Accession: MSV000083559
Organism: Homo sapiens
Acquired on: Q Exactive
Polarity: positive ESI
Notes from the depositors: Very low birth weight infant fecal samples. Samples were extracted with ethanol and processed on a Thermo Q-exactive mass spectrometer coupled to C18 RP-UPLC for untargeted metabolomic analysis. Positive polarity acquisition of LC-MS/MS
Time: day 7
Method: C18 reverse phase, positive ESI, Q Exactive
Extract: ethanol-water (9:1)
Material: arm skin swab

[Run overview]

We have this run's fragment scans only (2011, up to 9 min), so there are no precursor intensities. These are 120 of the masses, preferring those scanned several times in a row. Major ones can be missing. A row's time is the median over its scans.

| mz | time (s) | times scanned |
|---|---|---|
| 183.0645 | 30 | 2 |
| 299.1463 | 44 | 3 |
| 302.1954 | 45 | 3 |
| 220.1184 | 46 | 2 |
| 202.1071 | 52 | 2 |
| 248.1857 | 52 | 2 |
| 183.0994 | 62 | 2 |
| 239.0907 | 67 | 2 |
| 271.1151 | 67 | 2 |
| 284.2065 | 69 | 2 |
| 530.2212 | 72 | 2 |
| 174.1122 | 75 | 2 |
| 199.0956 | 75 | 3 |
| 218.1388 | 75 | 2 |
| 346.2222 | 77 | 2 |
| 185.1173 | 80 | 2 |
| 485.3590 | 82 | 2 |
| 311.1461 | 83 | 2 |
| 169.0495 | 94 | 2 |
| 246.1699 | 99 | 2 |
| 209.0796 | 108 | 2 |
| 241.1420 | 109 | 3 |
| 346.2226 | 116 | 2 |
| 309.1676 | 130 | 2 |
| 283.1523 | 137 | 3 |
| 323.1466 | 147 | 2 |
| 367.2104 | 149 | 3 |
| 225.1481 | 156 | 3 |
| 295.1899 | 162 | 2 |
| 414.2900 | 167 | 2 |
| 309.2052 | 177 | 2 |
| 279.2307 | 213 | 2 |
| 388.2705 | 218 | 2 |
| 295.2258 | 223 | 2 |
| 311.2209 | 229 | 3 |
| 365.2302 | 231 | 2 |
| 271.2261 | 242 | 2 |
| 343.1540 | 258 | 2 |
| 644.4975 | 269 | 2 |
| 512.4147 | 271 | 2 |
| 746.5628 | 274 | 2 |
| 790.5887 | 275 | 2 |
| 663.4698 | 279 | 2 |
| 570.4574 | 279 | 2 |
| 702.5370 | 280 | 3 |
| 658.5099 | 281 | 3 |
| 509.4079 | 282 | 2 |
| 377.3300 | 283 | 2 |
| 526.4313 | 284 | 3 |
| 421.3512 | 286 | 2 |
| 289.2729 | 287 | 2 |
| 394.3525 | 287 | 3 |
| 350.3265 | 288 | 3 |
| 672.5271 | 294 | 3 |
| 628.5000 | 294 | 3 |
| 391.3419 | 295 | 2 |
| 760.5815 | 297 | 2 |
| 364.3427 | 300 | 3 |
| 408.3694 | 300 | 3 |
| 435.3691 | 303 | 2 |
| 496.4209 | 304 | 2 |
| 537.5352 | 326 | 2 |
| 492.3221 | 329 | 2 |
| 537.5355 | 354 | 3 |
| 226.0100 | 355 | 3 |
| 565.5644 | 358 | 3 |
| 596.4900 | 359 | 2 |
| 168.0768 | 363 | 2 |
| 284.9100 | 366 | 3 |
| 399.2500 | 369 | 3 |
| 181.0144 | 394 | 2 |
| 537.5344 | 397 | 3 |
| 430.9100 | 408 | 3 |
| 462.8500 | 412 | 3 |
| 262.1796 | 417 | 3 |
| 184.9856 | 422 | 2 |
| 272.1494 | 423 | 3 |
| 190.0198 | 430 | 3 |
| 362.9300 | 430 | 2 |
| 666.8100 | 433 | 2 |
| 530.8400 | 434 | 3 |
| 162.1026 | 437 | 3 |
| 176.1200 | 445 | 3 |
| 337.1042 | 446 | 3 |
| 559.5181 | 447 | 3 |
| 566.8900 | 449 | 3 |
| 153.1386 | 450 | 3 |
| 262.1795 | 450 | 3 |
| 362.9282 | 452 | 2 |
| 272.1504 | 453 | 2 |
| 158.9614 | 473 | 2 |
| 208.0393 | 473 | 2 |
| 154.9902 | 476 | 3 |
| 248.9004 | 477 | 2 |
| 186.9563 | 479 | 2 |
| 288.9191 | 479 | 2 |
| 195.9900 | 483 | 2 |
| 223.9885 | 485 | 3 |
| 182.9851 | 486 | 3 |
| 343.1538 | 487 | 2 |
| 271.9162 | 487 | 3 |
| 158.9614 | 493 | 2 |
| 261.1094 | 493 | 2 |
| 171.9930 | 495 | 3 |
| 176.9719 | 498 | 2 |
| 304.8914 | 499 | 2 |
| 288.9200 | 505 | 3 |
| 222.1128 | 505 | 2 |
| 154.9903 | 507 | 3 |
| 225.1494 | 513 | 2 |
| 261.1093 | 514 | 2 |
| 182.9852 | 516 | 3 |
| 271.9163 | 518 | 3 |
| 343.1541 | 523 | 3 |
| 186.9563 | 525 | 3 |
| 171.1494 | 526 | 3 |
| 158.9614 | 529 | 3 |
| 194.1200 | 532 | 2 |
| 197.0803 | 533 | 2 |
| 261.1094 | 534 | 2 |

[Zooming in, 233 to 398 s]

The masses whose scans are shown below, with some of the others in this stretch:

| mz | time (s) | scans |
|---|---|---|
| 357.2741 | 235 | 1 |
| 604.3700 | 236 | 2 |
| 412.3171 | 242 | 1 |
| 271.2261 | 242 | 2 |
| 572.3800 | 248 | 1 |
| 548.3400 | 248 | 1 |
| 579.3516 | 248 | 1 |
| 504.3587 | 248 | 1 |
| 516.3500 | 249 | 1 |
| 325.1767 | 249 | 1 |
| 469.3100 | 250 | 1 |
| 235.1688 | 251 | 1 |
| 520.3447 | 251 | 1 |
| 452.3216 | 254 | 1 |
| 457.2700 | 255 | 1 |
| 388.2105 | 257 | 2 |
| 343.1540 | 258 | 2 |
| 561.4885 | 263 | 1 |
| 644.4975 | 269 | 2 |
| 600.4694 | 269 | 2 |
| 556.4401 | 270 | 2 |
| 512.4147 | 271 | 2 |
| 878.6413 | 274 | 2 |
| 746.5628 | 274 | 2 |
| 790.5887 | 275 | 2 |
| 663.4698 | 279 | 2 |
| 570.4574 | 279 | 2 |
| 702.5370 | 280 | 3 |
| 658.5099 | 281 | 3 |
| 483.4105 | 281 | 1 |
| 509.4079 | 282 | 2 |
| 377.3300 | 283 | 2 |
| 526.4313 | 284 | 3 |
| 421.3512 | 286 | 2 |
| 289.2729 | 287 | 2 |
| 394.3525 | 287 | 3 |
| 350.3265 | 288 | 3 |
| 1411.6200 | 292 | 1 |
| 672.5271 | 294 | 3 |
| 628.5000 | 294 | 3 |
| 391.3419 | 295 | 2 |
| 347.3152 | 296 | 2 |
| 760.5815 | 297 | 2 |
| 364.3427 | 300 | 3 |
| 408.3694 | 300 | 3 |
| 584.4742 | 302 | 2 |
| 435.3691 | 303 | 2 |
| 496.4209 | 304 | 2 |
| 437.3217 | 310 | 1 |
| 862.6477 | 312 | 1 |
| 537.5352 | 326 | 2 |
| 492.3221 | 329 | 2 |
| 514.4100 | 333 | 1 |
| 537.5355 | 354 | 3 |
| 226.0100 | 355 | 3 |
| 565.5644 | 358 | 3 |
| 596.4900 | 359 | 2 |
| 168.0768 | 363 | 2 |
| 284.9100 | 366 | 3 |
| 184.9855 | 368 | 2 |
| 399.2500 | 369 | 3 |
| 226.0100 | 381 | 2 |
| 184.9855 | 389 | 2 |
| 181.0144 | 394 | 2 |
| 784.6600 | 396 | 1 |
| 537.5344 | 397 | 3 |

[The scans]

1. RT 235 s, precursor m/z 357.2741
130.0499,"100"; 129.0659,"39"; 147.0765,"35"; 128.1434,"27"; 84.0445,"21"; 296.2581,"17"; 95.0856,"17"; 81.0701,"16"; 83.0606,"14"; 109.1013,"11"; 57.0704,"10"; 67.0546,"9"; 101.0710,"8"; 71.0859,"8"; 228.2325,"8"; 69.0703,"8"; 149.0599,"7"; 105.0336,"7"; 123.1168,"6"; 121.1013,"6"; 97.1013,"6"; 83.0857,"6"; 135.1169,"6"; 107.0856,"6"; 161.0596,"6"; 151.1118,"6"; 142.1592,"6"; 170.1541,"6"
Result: Tentatively Gln-C14:0, CCCCCCCCCCCCCC(=O)NC(CCC(N)=O)C(=O)O or a related isomer (C19H36N2O4, [M+H]+). Estimated probability 0.69.
Ranked candidates for C19H36N2O4 [M+H]+:
- 0.14 Gln-C14:0, CCCCCCCCCCCCCC(=O)NC(CCC(N)=O)C(=O)O
- 0.86 none of these
Peaks:
- 296.2581 C18H34NO2+ loss of CH3NO2
- 228.2325 C14H30NO+ loss of C5H7NO3
- 170.1541 C10H20NO+ loss of C9H17NO3
- 161.0596 C10H9O2+
- 151.1118 C10H15O+
- 149.0599 C9H9O2+
- 147.0765 C5H11N2O3+
- 142.1592 C9H20N+
- 135.1169 C10H15+
- 130.0499 C5H8NO3+
- 129.0659 C5H9N2O2+
- 128.1434 C8H18N+
- 123.1168 C9H15+
- 121.1013 C9H13+
- 109.1013 C8H13+
- 107.0856 C8H11+
- 105.0336 C7H5O+
- 101.0710 C4H9N2O+
- 97.1013 C7H13+
- 95.0856 C7H11+
- 84.0445 C4H6NO+
- 83.0857 C6H11+
- 83.0606 C4H7N2+
- 81.0701 C6H9+
- 71.0859 C5H11+
- 69.0703 C5H9+
- 67.0546 C5H7+
- 57.0704 C4H9+

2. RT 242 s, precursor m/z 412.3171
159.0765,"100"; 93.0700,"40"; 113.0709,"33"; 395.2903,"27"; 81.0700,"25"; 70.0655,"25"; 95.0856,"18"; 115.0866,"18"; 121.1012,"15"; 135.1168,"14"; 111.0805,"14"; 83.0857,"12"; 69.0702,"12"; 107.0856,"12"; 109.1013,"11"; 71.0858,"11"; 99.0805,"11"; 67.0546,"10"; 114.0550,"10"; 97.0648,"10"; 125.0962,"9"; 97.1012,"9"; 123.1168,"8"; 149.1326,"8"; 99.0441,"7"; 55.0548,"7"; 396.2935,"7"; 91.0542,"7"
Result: A weak lead: FA 16:1 amide of citrulline, C22H41N3O4, [M+H]+. Estimated probability 0.66.
Peaks:
- 395.2903 C22H39N2O4+ loss of NH3
- 159.0765 C6H11N2O3+
- 149.1326 C11H17+
- 135.1168 C10H15+
- 125.0962 C8H13O+
- 123.1168 C9H15+
- 121.1012 C9H13+
- 115.0866 C5H11N2O+
- 114.0550 C5H8NO2+
- 113.0709 C5H9N2O+
- 111.0805 C7H11O+
- 109.1013 C8H13+
- 107.0856 C8H11+
- 99.0805 C6H11O+
- 99.0441 C5H7O2+
- 97.1012 C7H13+
- 97.0648 C6H9O+
- 95.0856 C7H11+
- 93.0700 C7H9+
- 91.0542 C7H7+
- 83.0857 C6H11+
- 81.0700 C6H9+
- 71.0858 C5H11+
- 70.0655 C4H8N+
- 69.0702 C5H9+
- 67.0546 C5H7+
- 55.0548 C4H7+

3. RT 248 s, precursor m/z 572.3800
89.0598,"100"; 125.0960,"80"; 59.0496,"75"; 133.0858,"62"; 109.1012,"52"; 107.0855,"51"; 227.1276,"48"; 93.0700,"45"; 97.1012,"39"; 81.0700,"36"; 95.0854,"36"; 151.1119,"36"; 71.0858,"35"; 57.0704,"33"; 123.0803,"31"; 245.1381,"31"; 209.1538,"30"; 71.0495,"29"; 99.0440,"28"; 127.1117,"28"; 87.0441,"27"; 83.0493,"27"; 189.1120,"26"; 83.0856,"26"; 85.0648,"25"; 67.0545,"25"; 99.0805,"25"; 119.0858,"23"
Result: Tentative composition C30H54NO9+. Another ion of the same compound would help confirm this. Estimated probability 0.56.
Peaks:
- 245.1381 C12H21O5+
- 227.1276 C12H19O4+
- 209.1538 C13H21O2+
- 189.1120 C9H17O4+
- 151.1119 C10H15O+
- 133.0858 C6H13O3+
- 127.1117 C8H15O+
- 125.0960 C8H13O+
- 123.0803 C8H11O+
- 119.0858 C9H11+
- 109.1012 C8H13+
- 107.0855 C8H11+
- 99.0805 C6H11O+
- 99.0440 C5H7O2+
- 97.1012 C7H13+
- 95.0854 C7H11+
- 93.0700 C7H9+
- 89.0598 C4H9O2+
- 87.0441 C4H7O2+
- 85.0648 C5H9O+
- 83.0856 C6H11+
- 83.0493 C5H7O+
- 81.0700 C6H9+
- 71.0858 C5H11+
- 71.0495 C4H7O+
- 67.0545 C5H7+
- 59.0496 C3H7O+
- 57.0704 C4H9+

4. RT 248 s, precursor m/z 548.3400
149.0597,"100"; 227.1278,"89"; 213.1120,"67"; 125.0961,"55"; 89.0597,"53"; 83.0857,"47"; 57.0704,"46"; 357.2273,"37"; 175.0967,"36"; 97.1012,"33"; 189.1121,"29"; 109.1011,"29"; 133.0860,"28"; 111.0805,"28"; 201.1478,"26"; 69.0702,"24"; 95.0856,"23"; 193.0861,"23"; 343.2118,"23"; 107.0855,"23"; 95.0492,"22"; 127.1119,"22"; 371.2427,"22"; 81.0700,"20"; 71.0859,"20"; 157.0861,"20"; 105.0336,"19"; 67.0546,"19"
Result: Tentative composition C27H50NO10+.
Peaks:
- 371.2427 C20H35O6+ loss of C7H15NO4
- 357.2273 C19H33O6+ loss of C8H17NO4
- 343.2118 C18H31O6+
- 227.1278 C12H19O4+
- 213.1120 C11H17O4+
- 201.1478 C11H21O3+
- 193.0861 C11H13O3+
- 189.1121 C9H17O4+
- 175.0967 C8H15O4+
- 157.0861 C8H13O3+
- 149.0597 C9H9O2+
- 133.0860 C6H13O3+
- 127.1119 C8H15O+
- 125.0961 C8H13O+
- 111.0805 C7H11O+
- 109.1011 C8H13+
- 107.0855 C8H11+
- 105.0336 C7H5O+
- 97.1012 C7H13+
- 95.0856 C7H11+
- 95.0492 C6H7O+
- 89.0597 C4H9O2+
- 83.0857 C6H11+
- 81.0700 C6H9+
- 71.0859 C5H11+
- 69.0702 C5H9+
- 67.0546 C5H7+
- 57.0704 C4H9+

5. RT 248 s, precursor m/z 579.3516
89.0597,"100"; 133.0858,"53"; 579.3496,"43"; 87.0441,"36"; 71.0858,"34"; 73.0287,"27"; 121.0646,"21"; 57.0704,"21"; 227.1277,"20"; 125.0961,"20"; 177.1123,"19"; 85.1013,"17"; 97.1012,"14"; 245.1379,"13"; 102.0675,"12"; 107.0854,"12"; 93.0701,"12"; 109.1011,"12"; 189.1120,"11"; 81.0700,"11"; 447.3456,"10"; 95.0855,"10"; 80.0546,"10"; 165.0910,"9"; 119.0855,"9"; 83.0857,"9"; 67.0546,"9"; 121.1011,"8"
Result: Tentative composition C30H52NaO9+. Another ion of the same compound would help confirm this. Estimated probability 0.63.
Peaks:
- 579.3496 precursor
- 245.1379 C12H21O5+
- 227.1277 C12H19O4+
- 189.1120 C9H17O4+
- 177.1123 C8H17O4+
- 165.0910 C10H13O2+
- 133.0858 C6H13O3+
- 125.0961 C8H13O+
- 121.1011 C9H13+
- 121.0646 C8H9O+
- 119.0855 C9H11+
- 109.1011 C8H13+
- 107.0854 C8H11+
- 97.1012 C7H13+
- 95.0855 C7H11+
- 93.0701 C7H9+
- 89.0597 C4H9O2+
- 87.0441 C4H7O2+
- 85.1013 C6H13+
- 83.0857 C6H11+
- 81.0700 C6H9+
- 73.0287 C3H5O2+
- 71.0858 C5H11+
- 67.0546 C5H7+
- 57.0704 C4H9+

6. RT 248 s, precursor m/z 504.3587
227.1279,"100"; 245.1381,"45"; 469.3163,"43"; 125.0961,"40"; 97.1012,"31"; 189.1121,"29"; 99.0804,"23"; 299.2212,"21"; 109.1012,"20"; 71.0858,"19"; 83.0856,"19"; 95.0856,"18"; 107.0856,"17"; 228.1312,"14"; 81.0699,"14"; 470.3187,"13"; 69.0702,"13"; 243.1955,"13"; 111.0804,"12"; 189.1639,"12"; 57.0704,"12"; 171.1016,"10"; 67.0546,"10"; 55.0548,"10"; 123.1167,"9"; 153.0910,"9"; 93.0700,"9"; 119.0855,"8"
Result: Fragments with one fitting formula: 123.1167 C9H15+, 119.0855 C9H11+, 109.1012 C8H13+, 107.0856 C8H11+, 97.1012 C7H13+, 95.0856 C7H11+, 93.0700 C7H9+, 83.0856 C6H11+, 81.0699 C6H9+, 71.0858 C5H11+, 69.0702 C5H9+, 67.0546 C5H7+, 57.0704 C4H9+, 55.0548 C4H7+.

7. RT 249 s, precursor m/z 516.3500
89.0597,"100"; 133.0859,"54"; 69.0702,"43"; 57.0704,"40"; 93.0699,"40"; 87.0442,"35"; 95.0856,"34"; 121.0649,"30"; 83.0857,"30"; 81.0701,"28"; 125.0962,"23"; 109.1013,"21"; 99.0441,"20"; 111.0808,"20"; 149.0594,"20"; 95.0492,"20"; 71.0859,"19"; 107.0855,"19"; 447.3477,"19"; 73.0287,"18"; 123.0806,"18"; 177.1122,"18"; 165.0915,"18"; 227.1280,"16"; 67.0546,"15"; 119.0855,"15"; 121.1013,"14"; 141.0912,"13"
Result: Tentative composition C27H50NO8+. Another ion of the same compound would help confirm this. Estimated probability 0.61.
Peaks:
- 227.1280 C12H19O4+
- 165.0915 C10H13O2+
- 149.0594 C9H9O2+
- 141.0912 C8H13O2+
- 125.0962 C8H13O+
- 123.0806 C8H11O+
- 121.1013 C9H13+
- 121.0649 C8H9O+
- 119.0855 C9H11+
- 111.0808 C7H11O+
- 109.1013 C8H13+
- 107.0855 C8H11+
- 99.0441 C5H7O2+
- 95.0856 C7H11+
- 95.0492 C6H7O+
- 93.0699 C7H9+
- 87.0442 C4H7O2+
- 83.0857 C6H11+
- 81.0701 C6H9+
- 73.0287 C3H5O2+
- 71.0859 C5H11+
- 69.0702 C5H9+
- 67.0546 C5H7+
- 57.0704 C4H9+

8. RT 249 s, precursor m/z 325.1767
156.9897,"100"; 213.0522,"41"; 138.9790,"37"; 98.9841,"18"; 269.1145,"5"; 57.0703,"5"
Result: C14H30O6P+; most likely C14H29O6P as [M+H]+. No structure assigned. Estimated probability 0.90.
Peaks:
- 269.1145 C10H22O6P+ loss of C4H8
- 213.0522 C6H14O6P+ loss of C8H16
- 156.9897 C2H6O6P+ loss of C12H24
- 138.9790 C2H4O5P+ loss of C12H26O
- 98.9841 H4O4P+
- 57.0703 C4H9+

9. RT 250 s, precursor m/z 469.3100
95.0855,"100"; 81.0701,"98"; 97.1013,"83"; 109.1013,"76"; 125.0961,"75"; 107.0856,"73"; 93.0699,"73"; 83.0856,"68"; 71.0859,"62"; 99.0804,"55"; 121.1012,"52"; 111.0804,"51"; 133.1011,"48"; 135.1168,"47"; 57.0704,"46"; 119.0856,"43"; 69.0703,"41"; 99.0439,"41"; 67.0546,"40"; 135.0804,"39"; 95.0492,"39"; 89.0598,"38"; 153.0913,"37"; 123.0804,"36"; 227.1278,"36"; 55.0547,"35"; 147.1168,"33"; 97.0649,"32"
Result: Ranked ion formulas (unconfirmed): C33H41O2+ 0.43. Fragments with one fitting formula: 147.1168 C11H15+, 135.1168 C10H15+, 133.1011 C10H13+, 121.1012 C9H13+, 119.0856 C9H11+, 109.1013 C8H13+, 107.0856 C8H11+, 97.1013 C7H13+, 95.0855 C7H11+, 93.0699 C7H9+, 89.0598 C4H9O2+, 83.0856 C6H11+, 81.0701 C6H9+, 71.0859 C5H11+, 69.0703 C5H9+, 67.0546 C5H7+, 57.0704 C4H9+, 55.0547 C4H7+.

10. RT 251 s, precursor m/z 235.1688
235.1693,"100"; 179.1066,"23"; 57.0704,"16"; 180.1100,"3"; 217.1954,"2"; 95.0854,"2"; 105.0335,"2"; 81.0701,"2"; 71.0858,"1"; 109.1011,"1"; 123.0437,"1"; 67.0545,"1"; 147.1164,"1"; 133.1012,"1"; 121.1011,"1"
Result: Likely 3,5-Ditert-butyl-4-hydroxybenzaldehyde, CC(C)(C)c1cc(C=O)cc(C(C)(C)C)c1O (C15H22O2, [M+H]+). Estimated probability 0.85.
Ranked candidates for C15H22O2 [M+H]+:
- 0.85 3,5-Ditert-butyl-4-hydroxybenzaldehyde, CC(C)(C)c1cc(C=O)cc(C(C)(C)C)c1O
- 0.06 3,5-Di-tert-butylsalicylaldehyde, CC(C)(C)c1cc(C=O)c(O)c(C(C)(C)C)c1
- 0.09 none of these
Peaks:
- 235.1693 precursor
- 179.1066 C11H15O2+ loss of C4H8
- 147.1164 C11H15+ loss of C4H8O2
- 133.1012 C10H13+ loss of C5H10O2
- 123.0437 C7H7O2+ loss of C8H16
- 121.1011 C9H13+ loss of C6H10O2
- 109.1011 C8H13+ loss of C7H10O2
- 105.0335 C7H5O+ benzoyl
- 95.0854 C7H11+ loss of C8H12O2
- 81.0701 C6H9+ loss of C9H14O2
- 71.0858 C5H11+ loss of C10H12O2
- 67.0545 C5H7+ loss of C10H16O2
- 57.0704 C4H9+ loss of C11H14O2

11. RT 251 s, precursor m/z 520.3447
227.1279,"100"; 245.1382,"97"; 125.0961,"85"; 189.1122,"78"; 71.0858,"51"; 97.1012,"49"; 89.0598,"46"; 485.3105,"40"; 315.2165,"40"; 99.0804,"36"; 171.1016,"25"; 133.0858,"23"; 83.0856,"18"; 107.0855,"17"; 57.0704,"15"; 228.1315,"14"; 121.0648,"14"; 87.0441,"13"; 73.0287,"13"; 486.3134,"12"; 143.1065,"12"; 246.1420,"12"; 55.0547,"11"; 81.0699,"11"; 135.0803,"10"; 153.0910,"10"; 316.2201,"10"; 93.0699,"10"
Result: Tentative composition C26H50NO9+. This scan alone may not settle the call. Estimated probability 0.67.
Peaks:
- 485.3105 C26H45O8+ loss of H2O + NH3
- 315.2165 C17H31O5+
- 245.1382 C12H21O5+
- 227.1279 C12H19O4+
- 189.1122 C9H17O4+
- 171.1016 C9H15O3+
- 153.0910 C9H13O2+
- 143.1065 C8H15O2+
- 135.0803 C9H11O+
- 133.0858 C6H13O3+
- 125.0961 C8H13O+
- 121.0648 C8H9O+
- 107.0855 C8H11+
- 99.0804 C6H11O+
- 97.1012 C7H13+
- 93.0699 C7H9+
- 89.0598 C4H9O2+
- 87.0441 C4H7O2+
- 83.0856 C6H11+
- 81.0699 C6H9+
- 73.0287 C3H5O2+
- 71.0858 C5H11+
- 57.0704 C4H9+
- 55.0547 C4H7+

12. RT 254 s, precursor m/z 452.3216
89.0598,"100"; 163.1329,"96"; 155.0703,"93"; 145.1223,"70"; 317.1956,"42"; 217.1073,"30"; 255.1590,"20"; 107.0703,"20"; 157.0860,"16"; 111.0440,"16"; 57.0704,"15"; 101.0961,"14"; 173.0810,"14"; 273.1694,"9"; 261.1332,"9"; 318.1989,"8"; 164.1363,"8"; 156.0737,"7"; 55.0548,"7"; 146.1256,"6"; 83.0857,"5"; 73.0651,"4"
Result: Likely Bis[2-(2-butoxyethoxy)ethyl] hexandioate, CCCCOCCOCCOC(=O)CCCCC(=O)OCCOCCOCCCC (C22H42O8, [M+NH4]+). Estimated probability 0.71.
Ranked candidates for C22H42O8 [M+NH4]+:
- 0.71 Bis[2-(2-butoxyethoxy)ethyl] hexandioate, CCCCOCCOCCOC(=O)CCCCC(=O)OCCOCCOCCCC
- 0.03 bis[2-(2-butoxyethoxy)ethyl] 2-propylpropanedioate, CCCCOCCOCCOC(=O)C(CCC)C(=O)OCCOCCOCCCC
- 0.26 none of these
Peaks:
- 217.1073 C10H17O5+
- 173.0810 C8H13O4+
- 163.1329 C8H19O3+
- 157.0860 C8H13O3+
- 155.0703 C8H11O3+
- 145.1223 C8H17O2+
- 111.0440 C6H7O2+
- 107.0703 C4H11O3+
- 101.0961 C6H13O+
- 89.0598 C4H9O2+
- 83.0857 C6H11+
- 73.0651 C4H9O+
- 57.0704 C4H9+
- 55.0548 C4H7+

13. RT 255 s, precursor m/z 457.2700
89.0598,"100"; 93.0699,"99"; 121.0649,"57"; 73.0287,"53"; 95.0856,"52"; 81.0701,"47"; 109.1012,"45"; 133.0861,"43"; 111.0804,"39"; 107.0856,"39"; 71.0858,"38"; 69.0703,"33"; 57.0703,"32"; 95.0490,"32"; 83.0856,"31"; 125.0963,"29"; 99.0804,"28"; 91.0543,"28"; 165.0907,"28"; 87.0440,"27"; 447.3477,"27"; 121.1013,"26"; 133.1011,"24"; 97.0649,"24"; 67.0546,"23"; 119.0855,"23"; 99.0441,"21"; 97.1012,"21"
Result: Ranked ion formulas (unconfirmed): C24H42O6P+ 0.33. Fragments with one fitting formula: 133.1011 C10H13+, 121.1013 C9H13+, 119.0855 C9H11+, 109.1012 C8H13+, 107.0856 C8H11+, 97.1012 C7H13+, 95.0856 C7H11+, 93.0699 C7H9+, 91.0543 C7H7+, 89.0598 C4H9O2+, 87.0440 C4H7O2+, 83.0856 C6H11+, 81.0701 C6H9+, 73.0287 C3H5O2+, 71.0858 C5H11+, 69.0703 C5H9+, 67.0546 C5H7+, 57.0703 C4H9+.

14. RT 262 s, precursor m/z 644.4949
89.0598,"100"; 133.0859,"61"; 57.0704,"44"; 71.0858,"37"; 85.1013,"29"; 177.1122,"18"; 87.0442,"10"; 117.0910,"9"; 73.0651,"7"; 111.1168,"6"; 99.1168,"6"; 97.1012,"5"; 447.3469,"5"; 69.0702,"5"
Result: Tentatively CCCCCCCCCCCCOCCOCCOCCOCCOCCOCCOCCOCCOCCOCCO or a related isomer (C32H66O11, [M+NH4]+). Estimated probability 0.54.
Peaks:
- 177.1122 C8H17O4+
- 133.0859 C6H13O3+
- 117.0910 C6H13O2+
- 111.1168 C8H15+
- 99.1168 C7H15+
- 97.1012 C7H13+
- 89.0598 C4H9O2+
- 87.0442 C4H7O2+
- 85.1013 C6H13+
- 73.0651 C4H9O+
- 71.0858 C5H11+
- 69.0702 C5H9+
- 57.0704 C4H9+

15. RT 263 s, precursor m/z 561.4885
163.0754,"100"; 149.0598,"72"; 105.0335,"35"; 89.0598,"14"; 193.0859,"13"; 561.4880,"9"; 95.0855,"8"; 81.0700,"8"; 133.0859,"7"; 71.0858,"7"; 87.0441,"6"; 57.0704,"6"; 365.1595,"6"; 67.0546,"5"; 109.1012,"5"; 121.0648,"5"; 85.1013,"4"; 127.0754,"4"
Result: Tentative composition C36H65O4+. Estimated probability 0.56.
Peaks:
- 561.4880 precursor
- 193.0859 C11H13O3+
- 163.0754 C10H11O2+
- 149.0598 C9H9O2+
- 127.0754 C7H11O2+
- 121.0648 C8H9O+
- 109.1012 C8H13+
- 105.0335 C7H5O+
- 95.0855 C7H11+
- 87.0441 C4H7O2+
- 85.1013 C6H13+
- 81.0700 C6H9+
- 71.0858 C5H11+
- 67.0546 C5H7+
- 57.0704 C4H9+

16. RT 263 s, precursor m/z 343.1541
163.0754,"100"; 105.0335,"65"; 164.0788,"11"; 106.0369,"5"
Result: Tentatively Di(propylene glycol) dibenzoate, CC(COCC(C)OC(=O)c1ccccc1)OC(=O)c1ccccc1 (C20H22O5, [M+H]+). Estimated probability 0.61. Likely class: Benzene and substituted derivatives.
Ranked candidates for C20H22O5 [M+H]+:
- 0.61 Di(propylene glycol) dibenzoate, CC(COCC(C)OC(=O)c1ccccc1)OC(=O)c1ccccc1
- 0.11 2-(2-benzoyloxypropoxy)propyl benzoate, CC(COC(=O)c1ccccc1)OCC(C)OC(=O)c1ccccc1
- 0.10 3-(3-benzoyloxypropoxy)propyl benzoate, O=C(OCCCOCCCOC(=O)c1ccccc1)c1ccccc1
- 0.09 2-(1-benzoyloxypropan-2-yloxy)propyl benzoate, CC(COC(=O)c1ccccc1)OC(C)COC(=O)c1ccccc1
- 0.09 none of these
Peaks:
- 163.0754 C10H11O2+ loss of C10H12O3
- 105.0335 C7H5O+

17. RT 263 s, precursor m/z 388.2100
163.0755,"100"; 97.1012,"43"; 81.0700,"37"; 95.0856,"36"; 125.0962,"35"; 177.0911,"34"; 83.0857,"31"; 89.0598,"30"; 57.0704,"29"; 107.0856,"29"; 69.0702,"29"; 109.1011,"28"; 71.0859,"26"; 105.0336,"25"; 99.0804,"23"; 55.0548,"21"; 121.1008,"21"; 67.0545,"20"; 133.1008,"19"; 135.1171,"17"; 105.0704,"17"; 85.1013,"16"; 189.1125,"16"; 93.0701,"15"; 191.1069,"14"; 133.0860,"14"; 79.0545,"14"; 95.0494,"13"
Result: Tentative composition C22H30NO5+. This scan alone may not settle the call. Estimated probability 0.67.
Peaks:
- 191.1069 C12H15O2+ loss of C10H15NO3
- 189.1125 C9H17O4+ loss of C13H13NO
- 177.0911 C11H13O2+
- 163.0755 C10H11O2+
- 135.1171 C10H15+
- 133.1008 C10H13+
- 125.0962 C8H13O+
- 121.1008 C9H13+
- 109.1011 C8H13+
- 107.0856 C8H11+
- 105.0704 C8H9+
- 105.0336 C7H5O+
- 99.0804 C6H11O+
- 97.1012 C7H13+
- 95.0856 C7H11+
- 95.0494 C6H7O+
- 93.0701 C7H9+
- 85.1013 C6H13+
- 83.0857 C6H11+
- 81.0700 C6H9+
- 79.0545 C6H7+
- 71.0859 C5H11+
- 69.0702 C5H9+
- 67.0545 C5H7+
- 57.0704 C4H9+
- 55.0548 C4H7+

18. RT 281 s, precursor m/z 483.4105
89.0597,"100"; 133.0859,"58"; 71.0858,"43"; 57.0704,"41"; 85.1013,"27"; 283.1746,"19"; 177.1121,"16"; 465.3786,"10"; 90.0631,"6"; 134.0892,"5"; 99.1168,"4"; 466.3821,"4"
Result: C25H56NO7+; most likely C25H52O7 as [M+NH4]+. No structure assigned. What was isolated is the M+1 isotope of that ion. Estimated probability 0.70.

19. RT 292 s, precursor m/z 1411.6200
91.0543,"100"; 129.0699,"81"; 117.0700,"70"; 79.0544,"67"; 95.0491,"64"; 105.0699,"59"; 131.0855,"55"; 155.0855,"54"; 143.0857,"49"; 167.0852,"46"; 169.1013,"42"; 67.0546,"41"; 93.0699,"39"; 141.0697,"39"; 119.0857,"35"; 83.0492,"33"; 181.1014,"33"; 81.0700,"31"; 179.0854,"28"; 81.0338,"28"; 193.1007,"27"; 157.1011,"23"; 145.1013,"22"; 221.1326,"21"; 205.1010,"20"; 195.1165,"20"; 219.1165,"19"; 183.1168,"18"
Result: Fragments with one fitting formula: 169.1013 C13H13+, 157.1011 C12H13+, 155.0855 C12H11+, 145.1013 C11H13+, 143.0857 C11H11+, 141.0697 C11H9+, 131.0855 C10H11+, 129.0699 C10H9+, 119.0857 C9H11+, 117.0700 C9H9+, 105.0699 C8H9+, 93.0699 C7H9+, 91.0543 C7H7+, 81.0700 C6H9+, 79.0544 C6H7+, 67.0546 C5H7+.

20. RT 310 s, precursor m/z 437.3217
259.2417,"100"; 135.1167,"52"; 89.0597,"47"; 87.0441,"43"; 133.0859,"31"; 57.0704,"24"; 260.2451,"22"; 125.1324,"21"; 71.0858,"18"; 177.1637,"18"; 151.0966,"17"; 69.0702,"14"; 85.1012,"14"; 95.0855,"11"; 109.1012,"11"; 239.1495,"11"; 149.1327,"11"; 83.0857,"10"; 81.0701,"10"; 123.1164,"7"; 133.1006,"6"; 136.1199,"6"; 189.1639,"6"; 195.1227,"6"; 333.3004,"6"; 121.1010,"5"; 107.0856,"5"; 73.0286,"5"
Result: Fragments with one fitting formula: 149.1327 C11H17+, 135.1167 C10H15+, 133.1006 C10H13+, 125.1324 C9H17+, 123.1164 C9H15+, 121.1010 C9H13+, 109.1012 C8H13+, 107.0856 C8H11+, 95.0855 C7H11+, 89.0597 C4H9O2+, 87.0441 C4H7O2+, 85.1012 C6H13+, 83.0857 C6H11+, 81.0701 C6H9+, 73.0286 C3H5O2+, 71.0858 C5H11+, 69.0702 C5H9+, 57.0704 C4H9+.

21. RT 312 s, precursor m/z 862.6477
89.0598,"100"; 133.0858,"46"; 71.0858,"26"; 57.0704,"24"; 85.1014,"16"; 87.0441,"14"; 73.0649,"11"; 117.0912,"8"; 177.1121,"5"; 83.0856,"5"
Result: Tentatively CCCCCCCCCCCCCCCOCCOCCOCCOCCOCCOCCOCCOCCOCCOCCOCCOCCOCCOCCO or a related isomer (C43H88O15, [M+NH4]+). Estimated probability 0.52. Likely class: Organooxygen compounds.
Peaks:
- 177.1121 C8H17O4+
- 133.0858 C6H13O3+
- 117.0912 C6H13O2+
- 89.0598 C4H9O2+
- 87.0441 C4H7O2+
- 85.1014 C6H13+
- 83.0856 C6H11+
- 73.0649 C4H9O+
- 71.0858 C5H11+
- 57.0704 C4H9+

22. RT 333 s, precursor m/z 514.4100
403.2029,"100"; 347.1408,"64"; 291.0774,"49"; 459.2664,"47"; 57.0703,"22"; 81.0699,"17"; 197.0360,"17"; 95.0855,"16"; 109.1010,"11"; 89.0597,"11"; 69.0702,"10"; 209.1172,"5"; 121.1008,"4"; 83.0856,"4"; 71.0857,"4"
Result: The ion is C29H56NO6+. This scan alone may not settle the call. Much of the strong signal is not assigned to this ion.

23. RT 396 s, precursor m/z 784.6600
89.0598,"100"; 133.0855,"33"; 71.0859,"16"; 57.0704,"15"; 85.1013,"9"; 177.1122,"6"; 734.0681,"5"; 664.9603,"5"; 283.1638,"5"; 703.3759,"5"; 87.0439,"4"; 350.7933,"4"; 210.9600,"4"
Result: Fragments with one fitting formula: 89.0598 C4H9O2+, 85.1013 C6H13+, 71.0859 C5H11+, 57.0704 C4H9+.

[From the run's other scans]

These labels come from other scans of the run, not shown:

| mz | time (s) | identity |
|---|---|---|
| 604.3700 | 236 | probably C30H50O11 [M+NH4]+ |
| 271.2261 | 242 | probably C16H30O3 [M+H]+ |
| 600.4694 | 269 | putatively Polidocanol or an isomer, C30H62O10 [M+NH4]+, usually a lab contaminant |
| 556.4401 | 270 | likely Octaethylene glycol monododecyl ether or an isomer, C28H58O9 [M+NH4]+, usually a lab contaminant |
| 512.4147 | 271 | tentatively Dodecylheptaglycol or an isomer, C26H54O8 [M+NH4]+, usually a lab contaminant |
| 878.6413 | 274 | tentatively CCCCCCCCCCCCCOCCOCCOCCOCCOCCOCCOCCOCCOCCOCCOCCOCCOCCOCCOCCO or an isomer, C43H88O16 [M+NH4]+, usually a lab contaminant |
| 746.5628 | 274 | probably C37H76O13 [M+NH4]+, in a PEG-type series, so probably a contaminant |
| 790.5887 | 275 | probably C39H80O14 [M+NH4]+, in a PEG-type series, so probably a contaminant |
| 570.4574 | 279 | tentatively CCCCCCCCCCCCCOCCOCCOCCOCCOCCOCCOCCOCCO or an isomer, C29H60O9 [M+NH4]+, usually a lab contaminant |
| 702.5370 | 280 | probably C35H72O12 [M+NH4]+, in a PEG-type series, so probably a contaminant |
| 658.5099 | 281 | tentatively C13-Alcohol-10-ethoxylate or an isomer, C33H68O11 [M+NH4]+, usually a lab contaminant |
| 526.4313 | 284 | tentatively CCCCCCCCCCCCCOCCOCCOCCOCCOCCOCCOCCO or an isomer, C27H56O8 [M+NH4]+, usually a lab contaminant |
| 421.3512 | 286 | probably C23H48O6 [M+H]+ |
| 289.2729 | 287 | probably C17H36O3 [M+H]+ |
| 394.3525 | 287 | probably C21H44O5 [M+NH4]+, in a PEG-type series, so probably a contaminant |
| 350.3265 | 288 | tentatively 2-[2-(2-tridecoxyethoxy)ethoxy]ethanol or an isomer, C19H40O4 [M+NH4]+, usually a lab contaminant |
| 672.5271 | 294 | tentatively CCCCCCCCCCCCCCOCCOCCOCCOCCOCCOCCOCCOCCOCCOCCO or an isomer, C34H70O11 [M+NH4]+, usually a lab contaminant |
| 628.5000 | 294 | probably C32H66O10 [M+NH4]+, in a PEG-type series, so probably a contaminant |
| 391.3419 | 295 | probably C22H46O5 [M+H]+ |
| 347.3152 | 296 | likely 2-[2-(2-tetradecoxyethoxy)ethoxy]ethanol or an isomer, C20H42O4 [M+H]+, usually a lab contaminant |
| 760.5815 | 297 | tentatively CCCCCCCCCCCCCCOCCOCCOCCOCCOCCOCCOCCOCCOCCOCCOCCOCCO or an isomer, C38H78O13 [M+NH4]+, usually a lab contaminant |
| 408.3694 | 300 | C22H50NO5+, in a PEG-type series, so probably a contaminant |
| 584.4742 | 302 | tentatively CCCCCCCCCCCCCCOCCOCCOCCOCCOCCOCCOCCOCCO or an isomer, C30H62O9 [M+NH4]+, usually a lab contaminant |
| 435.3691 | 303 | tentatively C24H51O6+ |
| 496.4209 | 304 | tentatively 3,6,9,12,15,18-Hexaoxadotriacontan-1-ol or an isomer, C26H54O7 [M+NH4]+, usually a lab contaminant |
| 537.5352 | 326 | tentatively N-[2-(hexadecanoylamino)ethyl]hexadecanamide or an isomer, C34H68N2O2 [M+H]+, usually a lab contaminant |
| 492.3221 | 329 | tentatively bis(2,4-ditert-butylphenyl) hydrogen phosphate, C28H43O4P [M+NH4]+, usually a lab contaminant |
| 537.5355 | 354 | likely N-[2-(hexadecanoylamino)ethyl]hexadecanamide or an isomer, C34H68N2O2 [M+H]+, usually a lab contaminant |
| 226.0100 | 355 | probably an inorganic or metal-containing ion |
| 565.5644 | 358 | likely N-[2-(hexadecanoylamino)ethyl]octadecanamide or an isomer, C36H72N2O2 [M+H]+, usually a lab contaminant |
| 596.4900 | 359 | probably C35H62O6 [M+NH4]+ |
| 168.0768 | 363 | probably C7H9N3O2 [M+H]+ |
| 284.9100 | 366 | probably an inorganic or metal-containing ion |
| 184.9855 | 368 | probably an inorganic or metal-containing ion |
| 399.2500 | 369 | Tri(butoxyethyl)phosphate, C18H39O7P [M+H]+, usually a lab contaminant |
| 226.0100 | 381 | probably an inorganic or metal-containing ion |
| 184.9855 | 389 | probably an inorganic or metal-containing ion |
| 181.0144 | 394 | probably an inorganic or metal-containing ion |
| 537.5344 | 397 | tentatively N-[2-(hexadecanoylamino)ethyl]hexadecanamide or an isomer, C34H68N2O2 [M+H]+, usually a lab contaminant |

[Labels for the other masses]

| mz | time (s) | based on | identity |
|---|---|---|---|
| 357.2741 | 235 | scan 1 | tentatively Gln-C14:0 or an isomer, C19H36N2O4 [M+H]+ |
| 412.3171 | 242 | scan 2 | tentatively FA 16:1 amide of citrulline, C22H41N3O4 [M+H]+ |
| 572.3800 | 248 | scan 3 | tentatively C30H54NO9+ |
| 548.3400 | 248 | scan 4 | tentatively C27H50NO10+ |
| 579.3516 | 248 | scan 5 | tentatively C30H52NaO9+ |
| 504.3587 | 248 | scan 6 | no label |
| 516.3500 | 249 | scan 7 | tentatively C27H50NO8+ |
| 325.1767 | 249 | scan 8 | probably C14H29O6P [M+H]+ |
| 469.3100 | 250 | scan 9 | no label |
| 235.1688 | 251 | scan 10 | likely 3,5-Ditert-butyl-4-hydroxybenzaldehyde, C15H22O2 [M+H]+, usually a lab contaminant |
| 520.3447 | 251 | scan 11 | tentatively C26H50NO9+ |
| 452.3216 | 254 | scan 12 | likely Bis[2-(2-butoxyethoxy)ethyl] hexandioate, C22H42O8 [M+NH4]+, usually a lab contaminant |
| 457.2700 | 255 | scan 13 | no label |
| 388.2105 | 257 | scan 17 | tentatively C22H30NO5+ |
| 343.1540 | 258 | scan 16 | tentatively Di(propylene glycol) dibenzoate, C20H22O5 [M+H]+, usually a lab contaminant |
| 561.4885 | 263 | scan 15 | tentatively C36H65O4+ |
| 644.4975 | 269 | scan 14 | tentatively CCCCCCCCCCCCOCCOCCOCCOCCOCCOCCOCCOCCOCCOCCO or an isomer, C32H66O11 [M+NH4]+, usually a lab contaminant |
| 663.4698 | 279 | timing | probably [M+Na]+ of the molecule that gives 658.5099 (tentatively C13-Alcohol-10-ethoxylate or an isomer), usually a lab contaminant |
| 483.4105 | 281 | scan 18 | perhaps an isotope peak of C25H56NO7+ |
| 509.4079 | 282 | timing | probably [M+H]+ of the molecule that gives 526.4313 (tentatively CCCCCCCCCCCCCOCCOCCOCCOCCOCCOCCOCCO or an isomer), usually a lab contaminant |
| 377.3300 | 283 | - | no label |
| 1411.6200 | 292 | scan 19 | no label |
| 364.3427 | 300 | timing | probably [M+NH4]+ of the molecule that gives 347.3152 (likely 2-[2-(2-tetradecoxyethoxy)ethoxy]ethanol or an isomer), usually a lab contaminant |
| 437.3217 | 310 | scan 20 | no label |
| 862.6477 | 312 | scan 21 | tentatively CCCCCCCCCCCCCCCOCCOCCOCCOCCOCCOCCOCCOCCOCCOCCOCCOCCOCCOCCO or an isomer, C43H88O15 [M+NH4]+, usually a lab contaminant |
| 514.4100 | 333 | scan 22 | probably C29H56NO6+ (the spectrum may be mixed) |
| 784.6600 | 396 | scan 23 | no label |

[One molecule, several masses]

- At 281 s, 2 masses probably come from one molecule, tentatively C13-Alcohol-10-ethoxylate or an isomer (C33H68O11), usually a lab contaminant: 658.5099 [M+NH4]+ and 663.4698 [M+Na]+.
- At 284 s, 2 masses probably come from one molecule, tentatively CCCCCCCCCCCCCOCCOCCOCCOCCOCCOCCOCCO or an isomer (C27H56O8), usually a lab contaminant: 526.4313 [M+NH4]+ and 509.4079 [M+H]+.
- At 296 s, 2 masses probably come from one molecule, likely 2-[2-(2-tetradecoxyethoxy)ethoxy]ethanol or an isomer (C20H42O4), usually a lab contaminant: 347.3152 [M+H]+ and 364.3427 [M+NH4]+.